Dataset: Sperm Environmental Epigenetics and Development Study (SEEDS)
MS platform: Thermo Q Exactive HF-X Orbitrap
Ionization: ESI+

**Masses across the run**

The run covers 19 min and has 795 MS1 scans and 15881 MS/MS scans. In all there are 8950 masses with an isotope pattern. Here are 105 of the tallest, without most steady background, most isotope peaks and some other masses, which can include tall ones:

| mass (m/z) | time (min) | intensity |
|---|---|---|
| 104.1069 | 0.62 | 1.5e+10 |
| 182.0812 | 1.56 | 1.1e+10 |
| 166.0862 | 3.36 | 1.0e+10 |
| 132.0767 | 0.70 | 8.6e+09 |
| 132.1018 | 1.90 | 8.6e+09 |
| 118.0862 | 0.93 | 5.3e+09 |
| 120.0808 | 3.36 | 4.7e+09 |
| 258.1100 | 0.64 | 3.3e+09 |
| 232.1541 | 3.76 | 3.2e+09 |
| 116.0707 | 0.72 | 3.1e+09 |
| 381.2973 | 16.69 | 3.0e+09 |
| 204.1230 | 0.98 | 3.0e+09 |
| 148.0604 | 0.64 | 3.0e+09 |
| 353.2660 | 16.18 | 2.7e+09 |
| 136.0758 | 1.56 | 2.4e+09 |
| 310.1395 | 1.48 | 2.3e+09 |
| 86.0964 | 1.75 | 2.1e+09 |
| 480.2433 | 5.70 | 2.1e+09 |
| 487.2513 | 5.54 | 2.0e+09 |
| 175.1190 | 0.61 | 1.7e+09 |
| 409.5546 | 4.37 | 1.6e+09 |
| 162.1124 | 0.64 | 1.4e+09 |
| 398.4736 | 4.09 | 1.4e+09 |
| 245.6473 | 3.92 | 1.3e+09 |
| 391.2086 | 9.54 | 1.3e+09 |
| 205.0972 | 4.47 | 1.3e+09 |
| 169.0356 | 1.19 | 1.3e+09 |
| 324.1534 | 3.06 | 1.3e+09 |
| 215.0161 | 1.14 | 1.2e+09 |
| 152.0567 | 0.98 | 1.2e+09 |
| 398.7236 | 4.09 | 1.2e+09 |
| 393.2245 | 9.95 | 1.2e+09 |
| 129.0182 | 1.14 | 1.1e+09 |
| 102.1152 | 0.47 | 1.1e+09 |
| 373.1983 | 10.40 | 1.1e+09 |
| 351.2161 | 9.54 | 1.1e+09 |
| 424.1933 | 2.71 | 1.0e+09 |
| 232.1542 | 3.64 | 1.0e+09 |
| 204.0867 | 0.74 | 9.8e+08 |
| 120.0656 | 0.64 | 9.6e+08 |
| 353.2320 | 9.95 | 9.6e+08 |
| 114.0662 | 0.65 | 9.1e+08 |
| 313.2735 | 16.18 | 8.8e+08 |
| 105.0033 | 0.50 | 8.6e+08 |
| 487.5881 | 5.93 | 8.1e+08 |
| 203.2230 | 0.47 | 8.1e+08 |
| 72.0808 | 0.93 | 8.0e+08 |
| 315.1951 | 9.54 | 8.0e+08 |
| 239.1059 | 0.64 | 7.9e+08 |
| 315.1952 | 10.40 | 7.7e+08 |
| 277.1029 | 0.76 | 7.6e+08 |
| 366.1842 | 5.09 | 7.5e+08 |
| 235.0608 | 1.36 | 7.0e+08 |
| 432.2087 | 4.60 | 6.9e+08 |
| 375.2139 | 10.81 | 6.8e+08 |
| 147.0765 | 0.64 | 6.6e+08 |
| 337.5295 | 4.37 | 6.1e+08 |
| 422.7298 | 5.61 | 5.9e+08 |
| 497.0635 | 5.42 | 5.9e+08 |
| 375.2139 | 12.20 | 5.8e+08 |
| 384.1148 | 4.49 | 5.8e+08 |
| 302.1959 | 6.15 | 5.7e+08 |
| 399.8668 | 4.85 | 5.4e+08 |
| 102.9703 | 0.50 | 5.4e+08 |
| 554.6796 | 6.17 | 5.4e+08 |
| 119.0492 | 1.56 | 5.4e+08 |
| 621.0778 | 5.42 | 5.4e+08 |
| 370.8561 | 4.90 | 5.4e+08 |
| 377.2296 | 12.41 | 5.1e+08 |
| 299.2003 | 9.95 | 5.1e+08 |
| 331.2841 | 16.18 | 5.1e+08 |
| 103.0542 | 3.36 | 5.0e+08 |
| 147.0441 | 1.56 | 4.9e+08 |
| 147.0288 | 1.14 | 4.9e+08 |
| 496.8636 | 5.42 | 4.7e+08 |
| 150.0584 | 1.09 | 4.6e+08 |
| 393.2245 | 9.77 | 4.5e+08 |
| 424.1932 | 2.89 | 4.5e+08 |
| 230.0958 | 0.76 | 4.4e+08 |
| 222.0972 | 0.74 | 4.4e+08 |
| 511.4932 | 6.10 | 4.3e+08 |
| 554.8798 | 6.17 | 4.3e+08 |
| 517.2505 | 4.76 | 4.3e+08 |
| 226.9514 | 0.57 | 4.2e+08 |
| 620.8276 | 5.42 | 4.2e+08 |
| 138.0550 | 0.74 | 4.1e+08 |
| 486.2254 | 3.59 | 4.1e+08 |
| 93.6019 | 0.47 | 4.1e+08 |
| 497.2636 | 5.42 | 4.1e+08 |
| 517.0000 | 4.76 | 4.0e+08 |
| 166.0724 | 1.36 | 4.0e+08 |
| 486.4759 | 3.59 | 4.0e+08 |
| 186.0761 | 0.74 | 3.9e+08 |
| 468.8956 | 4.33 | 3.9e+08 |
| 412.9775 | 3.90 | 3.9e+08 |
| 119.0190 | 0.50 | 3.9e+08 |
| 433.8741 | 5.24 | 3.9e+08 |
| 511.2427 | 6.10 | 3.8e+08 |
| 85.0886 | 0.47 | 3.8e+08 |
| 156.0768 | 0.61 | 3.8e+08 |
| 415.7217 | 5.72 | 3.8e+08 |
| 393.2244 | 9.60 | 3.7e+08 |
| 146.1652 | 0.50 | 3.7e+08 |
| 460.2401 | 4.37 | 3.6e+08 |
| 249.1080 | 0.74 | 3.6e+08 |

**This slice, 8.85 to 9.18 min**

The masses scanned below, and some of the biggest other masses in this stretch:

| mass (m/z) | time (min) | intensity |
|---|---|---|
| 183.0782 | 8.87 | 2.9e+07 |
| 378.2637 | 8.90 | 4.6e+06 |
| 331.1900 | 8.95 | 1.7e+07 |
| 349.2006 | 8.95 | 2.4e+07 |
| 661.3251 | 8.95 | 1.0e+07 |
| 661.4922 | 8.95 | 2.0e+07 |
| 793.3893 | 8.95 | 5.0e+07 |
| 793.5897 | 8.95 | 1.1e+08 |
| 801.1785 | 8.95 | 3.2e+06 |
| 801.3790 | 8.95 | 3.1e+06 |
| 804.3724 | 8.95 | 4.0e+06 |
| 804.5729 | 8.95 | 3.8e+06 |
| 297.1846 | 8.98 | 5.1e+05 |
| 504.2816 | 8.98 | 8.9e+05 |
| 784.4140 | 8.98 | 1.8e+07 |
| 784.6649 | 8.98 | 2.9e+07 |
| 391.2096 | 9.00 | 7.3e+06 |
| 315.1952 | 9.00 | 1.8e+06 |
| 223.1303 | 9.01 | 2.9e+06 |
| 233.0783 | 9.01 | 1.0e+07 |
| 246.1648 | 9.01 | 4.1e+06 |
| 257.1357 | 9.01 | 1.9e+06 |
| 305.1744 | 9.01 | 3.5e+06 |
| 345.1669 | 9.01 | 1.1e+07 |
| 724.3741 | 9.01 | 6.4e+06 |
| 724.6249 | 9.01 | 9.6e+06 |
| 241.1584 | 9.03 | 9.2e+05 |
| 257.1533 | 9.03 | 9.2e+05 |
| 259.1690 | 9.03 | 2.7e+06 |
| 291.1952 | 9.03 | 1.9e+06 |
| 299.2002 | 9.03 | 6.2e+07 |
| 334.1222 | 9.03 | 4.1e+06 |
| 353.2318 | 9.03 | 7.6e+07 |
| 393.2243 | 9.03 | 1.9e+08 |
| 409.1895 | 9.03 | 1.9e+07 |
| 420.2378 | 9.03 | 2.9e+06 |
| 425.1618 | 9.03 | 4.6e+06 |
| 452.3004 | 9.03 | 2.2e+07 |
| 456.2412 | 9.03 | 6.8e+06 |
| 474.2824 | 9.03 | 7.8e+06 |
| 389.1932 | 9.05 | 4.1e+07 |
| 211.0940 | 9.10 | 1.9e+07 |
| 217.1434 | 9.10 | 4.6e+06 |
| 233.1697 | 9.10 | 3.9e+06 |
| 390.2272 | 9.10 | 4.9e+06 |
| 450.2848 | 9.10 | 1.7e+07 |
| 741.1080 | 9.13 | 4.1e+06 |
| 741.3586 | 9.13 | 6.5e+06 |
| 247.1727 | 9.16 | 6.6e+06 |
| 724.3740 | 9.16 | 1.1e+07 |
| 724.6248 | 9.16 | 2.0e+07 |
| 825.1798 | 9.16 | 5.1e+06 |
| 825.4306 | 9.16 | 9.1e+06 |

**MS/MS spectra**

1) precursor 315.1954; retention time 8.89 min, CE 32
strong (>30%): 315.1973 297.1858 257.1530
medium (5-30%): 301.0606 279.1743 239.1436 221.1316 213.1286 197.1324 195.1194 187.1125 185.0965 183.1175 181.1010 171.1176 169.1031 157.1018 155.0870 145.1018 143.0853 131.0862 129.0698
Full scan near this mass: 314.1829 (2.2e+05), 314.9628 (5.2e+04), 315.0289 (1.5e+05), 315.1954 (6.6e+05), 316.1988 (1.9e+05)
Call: Composition C20H27O3+; not identified further.
Peak assignments: 129.0698 = C10H9+ (loss of C10H18O3); 131.0862 = C10H11+ (loss of C10H16O3); 143.0853 = C11H11+ (loss of C9H16O3); 145.1018 = C11H13+ (loss of C9H14O3); 157.1018 = C12H13+ (loss of C8H14O3); 171.1176 = C13H15+ (loss of C7H12O3); 181.1010 = C14H13+ (loss of C6H14O3); 183.1175 = C14H15+ (loss of C6H12O3); 185.0965 = C13H13O+ (loss of C7H14O2); 187.1125 = C13H15O+ (loss of C7H12O2); 197.1324 = C15H17+ (loss of C5H10O3); 239.1436 = C17H19O+ (loss of C3H8O2); 257.1530 = C17H21O2+ (loss of C3H6O); 279.1743 = C20H23O+ (loss of 2 H2O); 297.1858 = C20H25O2+ (loss of H2O); 315.1973 = C20H27O3+ precursor

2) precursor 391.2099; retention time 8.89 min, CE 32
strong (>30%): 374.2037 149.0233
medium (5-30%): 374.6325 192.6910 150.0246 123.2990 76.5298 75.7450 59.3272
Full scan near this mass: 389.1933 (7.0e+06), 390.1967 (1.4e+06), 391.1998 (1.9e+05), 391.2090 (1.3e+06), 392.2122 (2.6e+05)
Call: Composition C20H32NaO6+; not identified further. This scan alone may not settle the call.

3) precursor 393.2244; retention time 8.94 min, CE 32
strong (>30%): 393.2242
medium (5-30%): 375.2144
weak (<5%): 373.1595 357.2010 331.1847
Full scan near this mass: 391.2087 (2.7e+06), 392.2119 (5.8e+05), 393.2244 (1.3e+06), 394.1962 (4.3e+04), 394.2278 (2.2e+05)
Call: Ion formula probably C20H34NaO6+.
Ranked candidates for C20H34O6 [M+Na]+: 6-keto-PGF1a, CCCCCC(O)C=CC1C(O)CC(O)C1CC(=O)CCCCC(=O)O, p=36%; CC1(O)CC23CC1CCC2C(C)(O)C1CC(O)C(C)(C)C1(O)C(O)C3O, p=6%; grayanotoxin III, CC1(O)CC23CC(O)C4(O)C(CC(O)C4(C)C)C(C)(O)C2CCC1C3O, p=5%; none of these, p=53%
Peak assignments: 375.2144 = C20H32NaO5+ (loss of H2O); 393.2242 = C20H34NaO6+ precursor

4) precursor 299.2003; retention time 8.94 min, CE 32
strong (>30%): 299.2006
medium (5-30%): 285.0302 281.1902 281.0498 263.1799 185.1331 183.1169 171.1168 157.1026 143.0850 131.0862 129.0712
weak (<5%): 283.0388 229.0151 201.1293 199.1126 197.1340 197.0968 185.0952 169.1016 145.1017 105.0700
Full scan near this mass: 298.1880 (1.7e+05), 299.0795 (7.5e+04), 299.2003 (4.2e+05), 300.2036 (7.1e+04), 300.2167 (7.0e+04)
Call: Composition C20H27O2+; not identified further.
Peak assignments: 105.0700 = C8H9+ (loss of C12H18O2); 131.0862 = C10H11+ (loss of C10H16O2); 143.0850 = C11H11+ (loss of C9H16O2); 145.1017 = C11H13+ (loss of C9H14O2); 169.1016 = C13H13+ (loss of C7H14O2); 171.1168 = C13H15+ (loss of C7H12O2); 183.1169 = C14H15+ (loss of C6H12O2); 185.1331 = C14H17+ (loss of C6H10O2); 197.0968 = C14H13O+ (loss of C6H14O); 199.1126 = C14H15O+ (loss of C6H12O); 263.1799 = C20H23+ (loss of 2 H2O); 281.1902 = C20H25O+ (loss of H2O); 299.2006 = C20H27O2+ precursor

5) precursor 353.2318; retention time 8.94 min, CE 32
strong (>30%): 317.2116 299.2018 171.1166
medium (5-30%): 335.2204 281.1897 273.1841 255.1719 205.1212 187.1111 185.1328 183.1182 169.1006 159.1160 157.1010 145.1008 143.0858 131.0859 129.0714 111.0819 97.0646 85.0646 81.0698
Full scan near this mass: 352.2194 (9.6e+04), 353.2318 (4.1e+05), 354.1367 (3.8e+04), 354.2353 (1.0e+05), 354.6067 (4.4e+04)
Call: Composition C20H33O5+; not identified further.
Peak assignments: 81.0698 = C6H9+; 85.0646 = C5H9O+; 97.0646 = C6H9O+; 131.0859 = C10H11+; 143.0858 = C11H11+; 145.1008 = C11H13+; 157.1010 = C12H13+; 159.1160 = C12H15+ (loss of C8H18O5); 169.1006 = C13H13+; 171.1166 = C13H15+; 185.1328 = C14H17+; 187.1111 = C13H15O+; 273.1841 = C18H25O2+; 281.1897 = C20H25O+; 299.2018 = C20H27O2+ (loss of 3 H2O); 317.2116 = C20H29O3+ (loss of 2 H2O)

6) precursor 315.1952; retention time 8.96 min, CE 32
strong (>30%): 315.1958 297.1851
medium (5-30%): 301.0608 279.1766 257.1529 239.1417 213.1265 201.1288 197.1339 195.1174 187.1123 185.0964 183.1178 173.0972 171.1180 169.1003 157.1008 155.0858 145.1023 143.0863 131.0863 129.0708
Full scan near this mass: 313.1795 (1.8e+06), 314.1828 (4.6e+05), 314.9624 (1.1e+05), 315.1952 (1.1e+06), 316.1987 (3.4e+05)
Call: Composition C20H27O3+; not identified further.
Peak assignments: 129.0708 = C10H9+ (loss of C10H18O3); 131.0863 = C10H11+ (loss of C10H16O3); 143.0863 = C11H11+ (loss of C9H16O3); 155.0858 = C12H11+ (loss of C8H16O3); 157.1008 = C12H13+ (loss of C8H14O3); 169.1003 = C13H13+ (loss of C7H14O3); 183.1178 = C14H15+ (loss of C6H12O3); 185.0964 = C13H13O+ (loss of C7H14O2); 187.1123 = C13H15O+ (loss of C7H12O2); 195.1174 = C15H15+ (loss of C5H12O3); 213.1265 = C15H17O+ (loss of C5H10O2); 257.1529 = C17H21O2+ (loss of C3H6O); 297.1851 = C20H25O2+ (loss of H2O); 315.1958 = C20H27O3+ precursor

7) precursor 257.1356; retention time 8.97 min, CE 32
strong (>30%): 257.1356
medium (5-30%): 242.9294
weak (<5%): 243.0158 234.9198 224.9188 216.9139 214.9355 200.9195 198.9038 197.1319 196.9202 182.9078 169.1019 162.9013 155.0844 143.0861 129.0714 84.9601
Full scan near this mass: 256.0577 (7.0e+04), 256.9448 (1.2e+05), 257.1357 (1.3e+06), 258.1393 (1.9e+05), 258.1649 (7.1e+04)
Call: Likely inorganic or metal-containing ion.

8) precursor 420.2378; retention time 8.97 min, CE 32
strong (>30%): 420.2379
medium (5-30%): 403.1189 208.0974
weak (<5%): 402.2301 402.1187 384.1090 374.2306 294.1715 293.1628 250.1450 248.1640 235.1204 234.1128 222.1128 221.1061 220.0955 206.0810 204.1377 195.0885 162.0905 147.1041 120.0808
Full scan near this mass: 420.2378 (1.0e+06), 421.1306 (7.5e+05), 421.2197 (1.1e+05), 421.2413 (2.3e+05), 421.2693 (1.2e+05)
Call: Ion formula probably C23H34NO6+.
Peak assignments: 120.0808 = C8H10N+; 147.1041 = C10H13N+•; 162.0905 = C10H12NO+; 195.0885 = C10H13NO3+•; 204.1377 = C13H18NO+; 206.0810 = C11H12NO3+; 208.0974 = C11H14NO3+; 222.1128 = C12H16NO3+ (loss of C11H18O3); 234.1128 = C13H16NO3+ (loss of C10H18O3); 235.1204 = C13H17NO3+•; 248.1640 = C15H22NO2+ (loss of C8H12O4); 293.1628 = C16H23NO4+•; 420.2379 = C23H34NO6+ precursor

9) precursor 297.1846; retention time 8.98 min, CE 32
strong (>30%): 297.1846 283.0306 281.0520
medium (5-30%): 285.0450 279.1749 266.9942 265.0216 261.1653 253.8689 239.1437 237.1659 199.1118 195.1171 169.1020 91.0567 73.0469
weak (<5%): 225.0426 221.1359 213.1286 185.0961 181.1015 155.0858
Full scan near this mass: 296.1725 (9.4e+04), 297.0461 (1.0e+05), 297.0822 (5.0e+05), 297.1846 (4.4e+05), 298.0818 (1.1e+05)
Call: Ion formula probably C20H25O2+. The spectrum may be mixed.

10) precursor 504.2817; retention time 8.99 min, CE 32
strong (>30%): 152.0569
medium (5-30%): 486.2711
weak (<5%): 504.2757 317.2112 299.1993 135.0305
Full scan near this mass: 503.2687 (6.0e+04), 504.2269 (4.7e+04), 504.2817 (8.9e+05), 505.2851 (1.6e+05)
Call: Ion C25H38N5O6+, likely [M+H]+ of C25H37N5O6; structure open. Class: Fatty Acyls.
Ranked candidates for C25H37N5O6 [M+H]+: O=C(CCCCCCC1C(=O)CC(O)C1C=CC(O)CCCCCO)Nc1nc2[nH]cnc2c(=O)[nH]1 (in silico), p=14%; none of these, p=86%
Peak assignments: 152.0569 = C5H6N5O+; 486.2711 = C25H36N5O5+ (loss of H2O)

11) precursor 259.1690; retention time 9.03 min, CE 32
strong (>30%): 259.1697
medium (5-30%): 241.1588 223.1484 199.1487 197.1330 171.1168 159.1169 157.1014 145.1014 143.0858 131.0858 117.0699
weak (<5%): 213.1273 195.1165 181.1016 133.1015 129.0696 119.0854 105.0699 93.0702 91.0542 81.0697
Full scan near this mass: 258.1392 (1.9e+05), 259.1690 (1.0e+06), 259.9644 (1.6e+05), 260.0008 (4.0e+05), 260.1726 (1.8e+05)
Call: Composition C17H23O2+; not identified further.
Peak assignments: 81.0697 = C6H9+ (loss of C11H14O2); 91.0542 = C7H7+ (loss of C10H16O2); 93.0702 = C7H9+ (loss of C10H14O2); 105.0699 = C8H9+ (loss of C9H14O2); 117.0699 = C9H9+ (loss of C8H14O2); 119.0854 = C9H11+ (loss of C8H12O2); 129.0696 = C10H9+ (loss of C7H14O2); 131.0858 = C10H11+ (loss of C7H12O2); 133.1015 = C10H13+ (loss of C7H10O2); 143.0858 = C11H11+ (loss of C6H12O2); 145.1014 = C11H13+ (loss of C6H10O2); 157.1014 = C12H13+ (loss of C5H10O2); 159.1169 = C12H15+ (loss of C5H8O2); 171.1168 = C13H15+ (loss of C4H8O2); 181.1016 = C14H13+; 195.1165 = C15H15+; 197.1330 = C15H17+ (loss of C2H6O2); 199.1487 = C15H19+ (loss of C2H4O2); 213.1273 = C15H17O+ (loss of C2H6O); 223.1484 = C17H19+ (loss of 2 H2O); 241.1588 = C17H21O+ (loss of H2O); 259.1697 = C17H23O2+ precursor

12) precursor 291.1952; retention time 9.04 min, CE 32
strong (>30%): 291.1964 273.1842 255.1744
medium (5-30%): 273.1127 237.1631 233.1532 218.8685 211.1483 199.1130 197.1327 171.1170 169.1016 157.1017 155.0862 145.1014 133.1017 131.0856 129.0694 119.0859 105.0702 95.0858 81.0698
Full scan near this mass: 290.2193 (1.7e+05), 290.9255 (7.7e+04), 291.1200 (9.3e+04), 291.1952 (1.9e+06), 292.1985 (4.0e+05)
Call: Composition C18H27O3+; not identified further.
Peak assignments: 81.0698 = C6H9+; 95.0858 = C7H11+ (loss of C11H16O3); 105.0702 = C8H9+ (loss of C10H18O3); 119.0859 = C9H11+ (loss of C9H16O3); 129.0694 = C10H9+ (loss of C8H18O3); 131.0856 = C10H11+ (loss of C8H16O3); 133.1017 = C10H13+ (loss of C8H14O3); 145.1014 = C11H13+ (loss of C7H14O3); 155.0862 = C12H11+; 157.1017 = C12H13+ (loss of C6H14O3); 171.1170 = C13H15+ (loss of C5H12O3); 197.1327 = C15H17+; 211.1483 = C16H19+; 233.1532 = C15H21O2+ (loss of C3H6O); 237.1631 = C18H21+ (loss of 3 H2O); 255.1744 = C18H23O+ (loss of 2 H2O); 273.1842 = C18H25O2+ (loss of H2O); 291.1964 = C18H27O3+ precursor

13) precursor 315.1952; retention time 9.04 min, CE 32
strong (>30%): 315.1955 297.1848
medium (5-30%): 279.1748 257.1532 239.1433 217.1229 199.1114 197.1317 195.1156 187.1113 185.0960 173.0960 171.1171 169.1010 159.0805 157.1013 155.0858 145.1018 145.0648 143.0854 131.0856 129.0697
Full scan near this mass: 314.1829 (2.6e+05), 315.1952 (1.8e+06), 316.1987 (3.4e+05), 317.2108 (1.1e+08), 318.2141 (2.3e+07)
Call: Composition C20H27O3+; not identified further.
Ranked candidates for C20H28O4 [M+H-H2O]+: PGB3 (LMFA03010141), CCC=CCC(O)C=CC1=C(CC=CCCCC(=O)O)C(=O)CC1, p=15%; none of these, p=85%
Peak assignments: 129.0697 = C10H9+ (loss of C10H18O3); 131.0856 = C10H11+ (loss of C10H16O3); 143.0854 = C11H11+ (loss of C9H16O3); 145.0648 = C10H9O+ (loss of C10H18O2); 145.1018 = C11H13+ (loss of C9H14O3); 155.0858 = C12H11+ (loss of C8H16O3); 157.1013 = C12H13+ (loss of C8H14O3); 159.0805 = C11H11O+ (loss of C9H16O2); 169.1010 = C13H13+ (loss of C7H14O3); 171.1171 = C13H15+ (loss of C7H12O3); 173.0960 = C12H13O+ (loss of C8H14O2); 185.0960 = C13H13O+ (loss of C7H14O2); 187.1113 = C13H15O+ (loss of C7H12O2); 197.1317 = C15H17+ (loss of C5H10O3); 199.1114 = C14H15O+ (loss of C6H12O2); 217.1229 = C14H17O2+ (loss of C6H10O); 239.1433 = C17H19O+ (loss of C3H8O2); 257.1532 = C17H21O2+ (loss of C3H6O); 279.1748 = C20H23O+ (loss of 2 H2O); 297.1848 = C20H25O2+ (loss of H2O); 315.1955 = C20H27O3+ precursor

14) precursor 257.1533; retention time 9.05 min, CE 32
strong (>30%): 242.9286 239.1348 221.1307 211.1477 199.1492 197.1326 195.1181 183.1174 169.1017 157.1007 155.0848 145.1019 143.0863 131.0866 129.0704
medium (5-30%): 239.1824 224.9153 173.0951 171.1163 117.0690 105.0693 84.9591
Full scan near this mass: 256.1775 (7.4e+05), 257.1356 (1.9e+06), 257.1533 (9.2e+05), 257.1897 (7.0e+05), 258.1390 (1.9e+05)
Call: Composition C17H21O2+; not identified further. The spectrum may be mixed.
Peak assignments: 105.0693 = C8H9+ (loss of C9H12O2); 117.0690 = C9H9+ (loss of C8H12O2); 129.0704 = C10H9+ (loss of C7H12O2); 131.0866 = C10H11+ (loss of C7H10O2); 143.0863 = C11H11+ (loss of C6H10O2); 145.1019 = C11H13+ (loss of C6H8O2); 155.0848 = C12H11+ (loss of C5H10O2); 157.1007 = C12H13+ (loss of C5H8O2); 169.1017 = C13H13+ (loss of C4H8O2); 171.1163 = C13H15+ (loss of C4H6O2); 183.1174 = C14H15+ (loss of C3H6O2); 197.1326 = C15H17+ (loss of C2H4O2); 199.1492 = C15H19+ (loss of C2H2O2); 211.1477 = C16H19+ (loss of CH2O2)

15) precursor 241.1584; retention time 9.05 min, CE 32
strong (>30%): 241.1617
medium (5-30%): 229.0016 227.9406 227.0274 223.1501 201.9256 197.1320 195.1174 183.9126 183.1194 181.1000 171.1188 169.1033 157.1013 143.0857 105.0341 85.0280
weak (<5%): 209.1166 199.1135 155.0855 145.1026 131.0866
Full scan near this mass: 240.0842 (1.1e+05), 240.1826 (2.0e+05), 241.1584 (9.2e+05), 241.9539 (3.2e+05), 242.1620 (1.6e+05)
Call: Appears at about the same time as scan 11, whose fragments include this mass, so it may be a piece formed before the scan. Going by this scan only: Precursor loses C2H6O to 195.1174. Small ions: 157.1013 C12H13+, 155.0855 C12H11+, 143.0857 C11H11+.

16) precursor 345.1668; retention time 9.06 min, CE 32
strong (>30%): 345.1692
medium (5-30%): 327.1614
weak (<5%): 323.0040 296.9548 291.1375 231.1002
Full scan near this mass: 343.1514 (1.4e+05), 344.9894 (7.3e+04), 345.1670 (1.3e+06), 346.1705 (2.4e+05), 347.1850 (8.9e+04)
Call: Ion formula probably C18H26NaO5+.

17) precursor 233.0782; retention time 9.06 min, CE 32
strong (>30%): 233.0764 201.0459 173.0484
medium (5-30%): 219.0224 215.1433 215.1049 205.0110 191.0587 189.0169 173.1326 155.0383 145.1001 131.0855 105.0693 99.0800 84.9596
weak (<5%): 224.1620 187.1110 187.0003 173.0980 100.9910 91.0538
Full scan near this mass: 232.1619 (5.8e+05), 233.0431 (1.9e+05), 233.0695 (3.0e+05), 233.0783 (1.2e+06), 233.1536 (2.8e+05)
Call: Small ions: 131.0855 C10H11+, 91.0538 C7H7+.

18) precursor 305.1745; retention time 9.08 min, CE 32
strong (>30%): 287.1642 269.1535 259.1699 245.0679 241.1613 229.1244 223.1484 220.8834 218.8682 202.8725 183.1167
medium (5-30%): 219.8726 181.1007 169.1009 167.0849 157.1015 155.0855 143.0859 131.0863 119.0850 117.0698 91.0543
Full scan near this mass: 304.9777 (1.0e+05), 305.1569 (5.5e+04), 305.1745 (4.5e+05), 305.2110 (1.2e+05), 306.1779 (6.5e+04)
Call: Composition C18H25O4+; not identified further.
Peak assignments: 91.0543 = C7H7+; 117.0698 = C9H9+ (loss of C9H16O4); 119.0850 = C9H11+ (loss of C9H14O4); 131.0863 = C10H11+ (loss of C8H14O4); 143.0859 = C11H11+ (loss of C7H14O4); 155.0855 = C12H11+ (loss of C6H14O4); 157.1015 = C12H13+ (loss of C6H12O4); 167.0849 = C13H11+; 169.1009 = C13H13+ (loss of C5H12O4); 183.1167 = C14H15+ (loss of C4H10O4); 223.1484 = C17H19+; 259.1699 = C17H23O2+ (loss of CH2O2); 269.1535 = C18H21O2+ (loss of 2 H2O); 287.1642 = C18H23O3+ (loss of H2O)

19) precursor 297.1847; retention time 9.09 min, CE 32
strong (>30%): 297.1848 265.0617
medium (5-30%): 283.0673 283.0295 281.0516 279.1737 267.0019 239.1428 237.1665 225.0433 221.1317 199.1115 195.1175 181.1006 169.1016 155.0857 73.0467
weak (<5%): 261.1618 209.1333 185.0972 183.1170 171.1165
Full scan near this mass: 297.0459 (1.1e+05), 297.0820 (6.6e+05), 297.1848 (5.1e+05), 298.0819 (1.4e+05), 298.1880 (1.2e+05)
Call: Ion formula probably C20H25O2+. The spectrum may be mixed.

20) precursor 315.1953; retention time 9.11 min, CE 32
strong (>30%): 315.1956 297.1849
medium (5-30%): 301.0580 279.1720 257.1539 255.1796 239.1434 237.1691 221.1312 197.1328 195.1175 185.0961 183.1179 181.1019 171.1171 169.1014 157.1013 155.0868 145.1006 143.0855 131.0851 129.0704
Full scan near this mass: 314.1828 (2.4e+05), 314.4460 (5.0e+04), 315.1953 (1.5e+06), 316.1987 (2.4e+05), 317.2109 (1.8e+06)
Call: Composition C20H27O3+; not identified further.
Peak assignments: 129.0704 = C10H9+ (loss of C10H18O3); 131.0851 = C10H11+ (loss of C10H16O3); 143.0855 = C11H11+ (loss of C9H16O3); 145.1006 = C11H13+ (loss of C9H14O3); 157.1013 = C12H13+ (loss of C8H14O3); 169.1014 = C13H13+ (loss of C7H14O3); 171.1171 = C13H15+ (loss of C7H12O3); 181.1019 = C14H13+ (loss of C6H14O3); 183.1179 = C14H15+ (loss of C6H12O3); 185.0961 = C13H13O+ (loss of C7H14O2); 195.1175 = C15H15+ (loss of C5H12O3); 197.1328 = C15H17+ (loss of C5H10O3); 239.1434 = C17H19O+ (loss of C3H8O2); 257.1539 = C17H21O2+ (loss of C3H6O); 297.1849 = C20H25O2+ (loss of H2O); 315.1956 = C20H27O3+ precursor

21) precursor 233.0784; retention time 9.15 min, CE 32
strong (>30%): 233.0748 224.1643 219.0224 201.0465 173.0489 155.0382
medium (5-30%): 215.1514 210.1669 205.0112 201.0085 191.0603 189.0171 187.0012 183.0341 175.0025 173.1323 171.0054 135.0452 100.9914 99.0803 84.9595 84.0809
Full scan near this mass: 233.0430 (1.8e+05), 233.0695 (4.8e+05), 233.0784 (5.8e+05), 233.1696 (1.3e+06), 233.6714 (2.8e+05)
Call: Small ions: 99.0803 C6H11O+, 84.0809 C5H10N+. The spectrum may be mixed.

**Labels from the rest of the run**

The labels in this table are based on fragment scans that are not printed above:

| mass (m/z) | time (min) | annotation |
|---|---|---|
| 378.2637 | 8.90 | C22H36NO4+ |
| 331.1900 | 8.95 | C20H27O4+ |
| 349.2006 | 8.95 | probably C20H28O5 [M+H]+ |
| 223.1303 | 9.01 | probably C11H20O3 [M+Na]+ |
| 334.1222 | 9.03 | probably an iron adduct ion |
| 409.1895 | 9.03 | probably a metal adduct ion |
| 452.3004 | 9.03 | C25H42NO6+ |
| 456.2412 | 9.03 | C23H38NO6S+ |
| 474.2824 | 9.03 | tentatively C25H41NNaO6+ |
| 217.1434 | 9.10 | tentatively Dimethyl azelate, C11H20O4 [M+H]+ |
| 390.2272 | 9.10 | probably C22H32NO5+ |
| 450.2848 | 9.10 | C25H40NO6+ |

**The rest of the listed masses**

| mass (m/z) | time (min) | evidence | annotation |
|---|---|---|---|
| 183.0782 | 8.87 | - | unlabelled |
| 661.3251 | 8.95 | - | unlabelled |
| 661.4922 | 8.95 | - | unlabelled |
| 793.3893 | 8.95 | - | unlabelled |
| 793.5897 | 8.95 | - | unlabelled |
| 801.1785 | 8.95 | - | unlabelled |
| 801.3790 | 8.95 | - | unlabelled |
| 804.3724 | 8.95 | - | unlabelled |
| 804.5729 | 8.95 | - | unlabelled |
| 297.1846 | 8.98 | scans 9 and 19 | tentatively C20H25O2+ (the spectrum may be mixed) |
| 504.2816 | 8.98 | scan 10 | probably C25H37N5O6 [M+H]+ |
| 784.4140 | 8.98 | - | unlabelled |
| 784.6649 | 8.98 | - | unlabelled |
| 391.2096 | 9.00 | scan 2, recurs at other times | probably C20H32NaO6+ (perhaps background, or a peak's tail) |
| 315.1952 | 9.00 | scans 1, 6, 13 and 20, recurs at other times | C20H27O3+ (perhaps background, or a peak's tail) |
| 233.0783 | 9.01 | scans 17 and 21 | unlabelled |
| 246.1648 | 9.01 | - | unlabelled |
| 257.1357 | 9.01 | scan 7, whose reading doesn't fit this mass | unlabelled |
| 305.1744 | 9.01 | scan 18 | C18H25O4+ |
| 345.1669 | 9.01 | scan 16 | tentatively C18H26NaO5+ |
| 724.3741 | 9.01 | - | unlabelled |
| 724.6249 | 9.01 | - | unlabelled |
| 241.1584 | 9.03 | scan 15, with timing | probably an in-source fragment of the molecule that gives 259.1690 (C17H23O2+) |
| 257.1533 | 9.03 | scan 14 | C17H21O2+ (the spectrum may be mixed) |
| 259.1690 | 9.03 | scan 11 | C17H23O2+ |
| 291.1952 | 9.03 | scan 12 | C18H27O3+ |
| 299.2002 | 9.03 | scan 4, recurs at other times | C20H27O2+ (perhaps background, or a peak's tail) |
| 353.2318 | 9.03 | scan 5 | C20H33O5+ |
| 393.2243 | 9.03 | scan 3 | tentatively C20H34NaO6+ |
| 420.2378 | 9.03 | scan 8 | tentatively C23H34NO6+ |
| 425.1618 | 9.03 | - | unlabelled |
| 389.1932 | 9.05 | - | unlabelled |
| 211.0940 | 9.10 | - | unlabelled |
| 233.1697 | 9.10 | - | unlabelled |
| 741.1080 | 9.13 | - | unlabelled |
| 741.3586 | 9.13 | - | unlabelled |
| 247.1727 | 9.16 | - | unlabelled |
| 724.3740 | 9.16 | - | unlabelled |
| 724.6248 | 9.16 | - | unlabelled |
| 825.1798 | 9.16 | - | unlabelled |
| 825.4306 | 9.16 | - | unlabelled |